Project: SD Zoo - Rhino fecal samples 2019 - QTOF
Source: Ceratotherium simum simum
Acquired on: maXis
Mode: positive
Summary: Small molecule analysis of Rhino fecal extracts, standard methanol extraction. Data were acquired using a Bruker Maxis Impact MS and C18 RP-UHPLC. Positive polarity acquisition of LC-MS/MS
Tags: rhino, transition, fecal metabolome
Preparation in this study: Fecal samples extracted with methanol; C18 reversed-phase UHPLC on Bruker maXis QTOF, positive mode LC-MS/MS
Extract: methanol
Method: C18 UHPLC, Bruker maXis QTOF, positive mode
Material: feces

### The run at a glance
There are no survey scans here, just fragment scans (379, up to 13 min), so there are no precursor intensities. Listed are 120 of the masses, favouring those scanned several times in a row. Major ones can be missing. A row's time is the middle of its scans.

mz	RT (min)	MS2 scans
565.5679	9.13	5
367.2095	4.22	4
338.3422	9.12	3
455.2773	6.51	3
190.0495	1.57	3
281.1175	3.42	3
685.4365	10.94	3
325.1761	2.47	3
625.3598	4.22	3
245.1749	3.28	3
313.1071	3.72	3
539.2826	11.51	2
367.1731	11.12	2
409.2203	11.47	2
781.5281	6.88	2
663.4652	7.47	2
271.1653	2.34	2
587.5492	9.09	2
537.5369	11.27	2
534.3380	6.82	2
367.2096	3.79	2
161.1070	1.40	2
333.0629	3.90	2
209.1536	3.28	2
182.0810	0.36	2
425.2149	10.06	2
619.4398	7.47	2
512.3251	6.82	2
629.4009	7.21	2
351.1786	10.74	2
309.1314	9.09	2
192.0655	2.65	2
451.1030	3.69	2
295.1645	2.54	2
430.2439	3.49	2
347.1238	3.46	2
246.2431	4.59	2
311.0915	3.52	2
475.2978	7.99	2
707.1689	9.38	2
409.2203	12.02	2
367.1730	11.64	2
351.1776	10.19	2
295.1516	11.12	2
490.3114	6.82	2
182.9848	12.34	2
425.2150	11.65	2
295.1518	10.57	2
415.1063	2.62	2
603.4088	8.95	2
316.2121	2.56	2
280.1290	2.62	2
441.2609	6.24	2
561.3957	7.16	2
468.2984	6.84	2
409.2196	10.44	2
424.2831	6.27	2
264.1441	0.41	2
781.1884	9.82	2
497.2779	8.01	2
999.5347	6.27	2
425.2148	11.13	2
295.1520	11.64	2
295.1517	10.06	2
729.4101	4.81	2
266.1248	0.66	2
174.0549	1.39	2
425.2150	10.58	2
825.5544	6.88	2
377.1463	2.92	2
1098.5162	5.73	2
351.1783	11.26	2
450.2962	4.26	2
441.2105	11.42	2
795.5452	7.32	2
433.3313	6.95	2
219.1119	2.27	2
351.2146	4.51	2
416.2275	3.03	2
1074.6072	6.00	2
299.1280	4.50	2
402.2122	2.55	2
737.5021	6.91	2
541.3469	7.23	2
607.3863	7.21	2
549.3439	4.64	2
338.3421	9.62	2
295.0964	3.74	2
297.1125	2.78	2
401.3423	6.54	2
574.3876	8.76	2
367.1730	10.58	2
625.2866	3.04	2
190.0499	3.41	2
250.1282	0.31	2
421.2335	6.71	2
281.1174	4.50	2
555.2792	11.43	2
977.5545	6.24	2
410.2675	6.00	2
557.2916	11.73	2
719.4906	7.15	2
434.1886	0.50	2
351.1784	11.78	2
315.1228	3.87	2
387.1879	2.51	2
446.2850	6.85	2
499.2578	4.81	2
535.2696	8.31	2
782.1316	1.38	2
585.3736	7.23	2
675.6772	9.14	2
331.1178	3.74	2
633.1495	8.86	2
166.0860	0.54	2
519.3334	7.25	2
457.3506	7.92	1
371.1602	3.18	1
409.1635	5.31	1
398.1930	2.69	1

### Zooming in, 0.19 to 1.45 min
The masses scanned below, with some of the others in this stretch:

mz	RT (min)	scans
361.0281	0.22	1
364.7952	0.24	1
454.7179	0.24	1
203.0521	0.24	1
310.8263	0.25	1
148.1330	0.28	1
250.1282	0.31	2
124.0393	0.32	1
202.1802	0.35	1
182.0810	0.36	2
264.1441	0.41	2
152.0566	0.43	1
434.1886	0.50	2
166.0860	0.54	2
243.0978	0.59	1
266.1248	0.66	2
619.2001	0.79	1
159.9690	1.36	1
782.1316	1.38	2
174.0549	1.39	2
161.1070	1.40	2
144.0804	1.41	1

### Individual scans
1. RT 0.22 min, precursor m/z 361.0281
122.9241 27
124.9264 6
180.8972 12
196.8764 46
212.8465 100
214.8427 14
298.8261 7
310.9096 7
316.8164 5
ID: Reads as inorganic or metal-containing ion.

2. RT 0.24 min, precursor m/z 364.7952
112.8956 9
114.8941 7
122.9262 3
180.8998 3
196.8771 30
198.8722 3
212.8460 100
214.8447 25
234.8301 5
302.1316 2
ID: Reads as inorganic or metal-containing ion.

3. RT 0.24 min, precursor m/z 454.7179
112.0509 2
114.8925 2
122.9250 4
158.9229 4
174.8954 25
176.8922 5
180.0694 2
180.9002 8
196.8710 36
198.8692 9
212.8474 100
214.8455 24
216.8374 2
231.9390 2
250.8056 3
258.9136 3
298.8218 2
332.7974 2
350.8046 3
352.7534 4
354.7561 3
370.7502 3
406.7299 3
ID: Reads as inorganic or metal-containing ion.

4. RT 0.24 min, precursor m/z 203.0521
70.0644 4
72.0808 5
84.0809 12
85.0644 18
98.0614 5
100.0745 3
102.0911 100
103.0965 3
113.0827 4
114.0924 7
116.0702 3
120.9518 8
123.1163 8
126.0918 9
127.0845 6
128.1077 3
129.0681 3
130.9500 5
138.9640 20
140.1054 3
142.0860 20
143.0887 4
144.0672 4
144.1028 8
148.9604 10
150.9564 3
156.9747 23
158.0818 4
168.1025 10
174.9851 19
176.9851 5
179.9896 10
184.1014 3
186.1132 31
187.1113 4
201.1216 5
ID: Reads as inorganic or metal-containing ion. A better scan would help confirm this.

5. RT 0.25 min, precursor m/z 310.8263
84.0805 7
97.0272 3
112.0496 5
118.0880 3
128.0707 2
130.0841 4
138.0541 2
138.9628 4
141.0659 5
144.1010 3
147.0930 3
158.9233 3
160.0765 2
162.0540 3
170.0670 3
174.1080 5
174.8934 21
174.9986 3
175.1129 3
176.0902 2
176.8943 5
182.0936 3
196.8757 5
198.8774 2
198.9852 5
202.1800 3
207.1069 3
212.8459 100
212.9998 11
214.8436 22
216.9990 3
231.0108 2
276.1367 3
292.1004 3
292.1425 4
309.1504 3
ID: Reads as inorganic or metal-containing ion.

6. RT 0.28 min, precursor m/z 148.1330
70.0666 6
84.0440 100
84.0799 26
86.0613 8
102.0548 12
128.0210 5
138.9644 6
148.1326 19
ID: Ion formula probably C7H18NO2+. Much of the strong signal is not assigned to this ion.

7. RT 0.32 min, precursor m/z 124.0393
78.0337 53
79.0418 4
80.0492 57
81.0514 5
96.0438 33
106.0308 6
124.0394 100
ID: [M+H]+ of C6H5NO2, probably nicotinic acid, O=C(O)c1cccnc1. Class: Pyridines and derivatives.
Possible structures for C6H5NO2 [M+H]+ (probability):
- nicotinic acid, O=C(O)c1cccnc1 0.89
- none of these 0.11
Fragment ions:
- 78.0337 C5H4N+ (loss of CH2O2)
- 80.0492 C5H6N+ (loss of CO2)
- 96.0438 C5H6NO+ (loss of CO)
- 124.0394 precursor

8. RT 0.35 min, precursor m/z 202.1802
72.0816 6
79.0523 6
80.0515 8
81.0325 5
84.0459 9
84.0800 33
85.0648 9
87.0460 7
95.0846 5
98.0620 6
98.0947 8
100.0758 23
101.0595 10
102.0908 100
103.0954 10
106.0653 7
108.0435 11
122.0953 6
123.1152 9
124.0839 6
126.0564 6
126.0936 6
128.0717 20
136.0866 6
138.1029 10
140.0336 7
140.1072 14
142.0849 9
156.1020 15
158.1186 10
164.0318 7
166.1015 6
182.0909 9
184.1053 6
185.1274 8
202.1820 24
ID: Ion formula C11H24NO2+; adduct and structure open.
Possible structures for C11H23NO2 [M+H]+ (probability):
- 4-Hydroxy-1-(2-hydroxyethyl)-2,2,6,6-tetramethylpiperidine, CC1(C)CC(O)CC(C)(C)N1CCO 0.10
- none of these 0.90
Fragment ions:
- 72.0816 C4H10N+ (loss of C7H14O2)
- 81.0325 C5H5O+
- 84.0800 C5H10N+ (loss of C6H14O2)
- 85.0648 C5H9O+ (loss of C6H15NO)
- 95.0846 C7H11+
- 100.0758 C5H10NO+ (loss of C6H14O)
- 101.0595 C5H9O2+ (loss of C6H15N)
- 102.0908 C5H12NO+ (loss of C6H12O)
- 122.0953 C8H12N+
- 140.1072 C8H14NO+
- 202.1820 precursor

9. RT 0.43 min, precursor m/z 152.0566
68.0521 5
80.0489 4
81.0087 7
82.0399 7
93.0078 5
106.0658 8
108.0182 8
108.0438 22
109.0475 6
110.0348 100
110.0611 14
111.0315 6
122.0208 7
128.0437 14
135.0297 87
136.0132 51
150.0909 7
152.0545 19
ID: Ion formula C5H6N5O+; adduct and structure open. Class: Imidazopyrimidines. A better scan would help confirm this.
Fragment ions:
- 81.0087 C3HN2O+ (loss of C2H5N3)
- 82.0399 C3H4N3+ (loss of C2H2N2O)
- 93.0078 C4HN2O+ (loss of CH5N3)
- 108.0182 C4H2N3O+ (loss of CH4N2)
- 108.0438 C4H4N4+•
- 110.0348 C4H4N3O+ (loss of CH2N2)
- 135.0297 C5H3N4O+ (loss of NH3)

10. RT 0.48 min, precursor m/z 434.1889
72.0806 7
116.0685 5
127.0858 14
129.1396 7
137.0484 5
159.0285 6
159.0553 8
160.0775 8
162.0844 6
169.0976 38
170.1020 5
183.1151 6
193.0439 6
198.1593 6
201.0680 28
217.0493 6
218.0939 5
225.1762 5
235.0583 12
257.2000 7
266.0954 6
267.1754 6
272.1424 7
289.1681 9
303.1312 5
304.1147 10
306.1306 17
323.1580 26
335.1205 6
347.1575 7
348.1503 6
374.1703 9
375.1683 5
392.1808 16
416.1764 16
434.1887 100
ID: Precursor loses H2O to 416.1764. Small ions: 159.0285 C6H7O5+, 72.0806 C4H10N+.

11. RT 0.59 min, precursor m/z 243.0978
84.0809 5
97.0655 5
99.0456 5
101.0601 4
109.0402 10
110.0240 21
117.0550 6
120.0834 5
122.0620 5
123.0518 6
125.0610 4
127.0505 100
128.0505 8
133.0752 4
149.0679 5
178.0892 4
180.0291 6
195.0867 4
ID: [M+H]+ of C10H14N2O5, probably Thymidine, Cc1cn(C2CC(O)C(CO)O2)c(=O)[nH]c1=O. Class: Pyrimidine nucleosides.
Possible structures for C10H14N2O5 [M+H]+ (probability):
- Thymidine, Cc1cn(C2CC(O)C(CO)O2)c(=O)[nH]c1=O 0.73
- CC=C1C(=O)NC(=O)N1C1CC(O)C(CO)O1 0.04
- none of these 0.23
Fragment ions:
- 84.0809 C5H10N+ (loss of C5H5NO5)
- 97.0655 C6H9O+ (loss of C4H6N2O4)
- 101.0601 C5H9O2+ (loss of C5H6N2O3)
- 109.0402 C5H5N2O+ (loss of C5H10O4)
- 110.0240 C5H4NO2+ (loss of C5H11NO3)
- 117.0550 C5H9O3+ from *C1CC(O)C(CO)O1
- 127.0505 C5H7N2O2+ from *n1cc(C)c(=O)[nH]c1=O
- 180.0291 C8H6NO4+

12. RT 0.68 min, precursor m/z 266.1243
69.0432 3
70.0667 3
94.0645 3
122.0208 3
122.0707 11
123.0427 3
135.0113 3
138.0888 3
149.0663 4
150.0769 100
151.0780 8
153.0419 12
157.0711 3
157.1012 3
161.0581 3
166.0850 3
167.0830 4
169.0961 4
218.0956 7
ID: Likely formula C11H15N5O3 ([M+H]+, ion C11H16N5O3+). Class: Purine nucleosides.
Fragment ions:
- 122.0707 C6H8N3+ (loss of C5H8N2O3)
- 150.0769 C6H8N5+ (loss of C5H8O3)
- 153.0419 C7H7NO3+•

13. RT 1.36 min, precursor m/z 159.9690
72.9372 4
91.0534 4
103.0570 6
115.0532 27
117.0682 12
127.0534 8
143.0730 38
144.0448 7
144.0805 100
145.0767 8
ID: Not annotated.

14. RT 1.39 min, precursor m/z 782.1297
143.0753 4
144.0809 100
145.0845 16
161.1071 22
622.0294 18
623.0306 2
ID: Small ions: 161.1071 C10H13N2+, 144.0809 C10H10N+.

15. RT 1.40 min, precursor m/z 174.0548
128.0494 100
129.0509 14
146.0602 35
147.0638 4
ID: Tentatively 2-quinolinecarboxylic acid, O=C(O)c1ccc2ccccc2n1 (C10H7NO2, [M+H]+).
Possible structures for C10H7NO2 [M+H]+ (probability):
- 2-quinolinecarboxylic acid, O=C(O)c1ccc2ccccc2n1 0.64
- none of these 0.36
Fragment ions:
- 128.0494 C9H6N+ (loss of CH2O2)
- 146.0602 C9H8NO+ (loss of CO)

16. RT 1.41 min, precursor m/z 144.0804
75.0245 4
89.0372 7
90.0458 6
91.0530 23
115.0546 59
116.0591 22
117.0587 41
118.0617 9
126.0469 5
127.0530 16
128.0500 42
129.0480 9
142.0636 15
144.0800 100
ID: Ion formula C10H10N+; adduct and structure open. A better scan would help confirm this.

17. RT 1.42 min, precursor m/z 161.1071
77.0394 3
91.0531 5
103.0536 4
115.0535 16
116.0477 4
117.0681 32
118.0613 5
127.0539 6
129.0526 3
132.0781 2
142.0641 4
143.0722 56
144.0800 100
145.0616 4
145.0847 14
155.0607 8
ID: Ion formula C10H13N2+; adduct and structure open. Class: Indoles and derivatives.
Fragment ions:
- 91.0531 C7H7+ (loss of C3H6N2)
- 115.0535 C9H7+ (loss of CH6N2)
- 143.0722 C10H9N+•
- 144.0800 C10H10N+ (loss of NH3)

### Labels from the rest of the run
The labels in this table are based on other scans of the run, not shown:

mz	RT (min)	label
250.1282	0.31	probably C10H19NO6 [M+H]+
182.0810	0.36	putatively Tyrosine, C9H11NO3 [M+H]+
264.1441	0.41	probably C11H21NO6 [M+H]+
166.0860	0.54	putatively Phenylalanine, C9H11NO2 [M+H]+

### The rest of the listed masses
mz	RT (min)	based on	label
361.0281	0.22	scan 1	probably an inorganic or metal-containing ion
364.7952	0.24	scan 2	probably an inorganic or metal-containing ion
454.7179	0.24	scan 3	probably an inorganic or metal-containing ion
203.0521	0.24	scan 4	probably an inorganic or metal-containing ion
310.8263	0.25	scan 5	probably an inorganic or metal-containing ion
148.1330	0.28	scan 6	tentatively C7H18NO2+ (the spectrum may be mixed)
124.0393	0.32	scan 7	likely nicotinic acid, C6H5NO2 [M+H]+
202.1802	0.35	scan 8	C11H24NO2+
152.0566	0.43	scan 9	probably C5H6N5O+
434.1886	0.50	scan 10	unknown
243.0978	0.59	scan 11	likely Thymidine, C10H14N2O5 [M+H]+
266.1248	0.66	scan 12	probably C11H15N5O3 [M+H]+
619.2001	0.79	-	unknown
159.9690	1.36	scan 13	unknown
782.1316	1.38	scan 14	unknown
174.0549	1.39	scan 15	tentatively 2-quinolinecarboxylic acid, C10H7NO2 [M+H]+
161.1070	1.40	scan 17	C10H13N2+
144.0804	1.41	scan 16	probably C10H10N+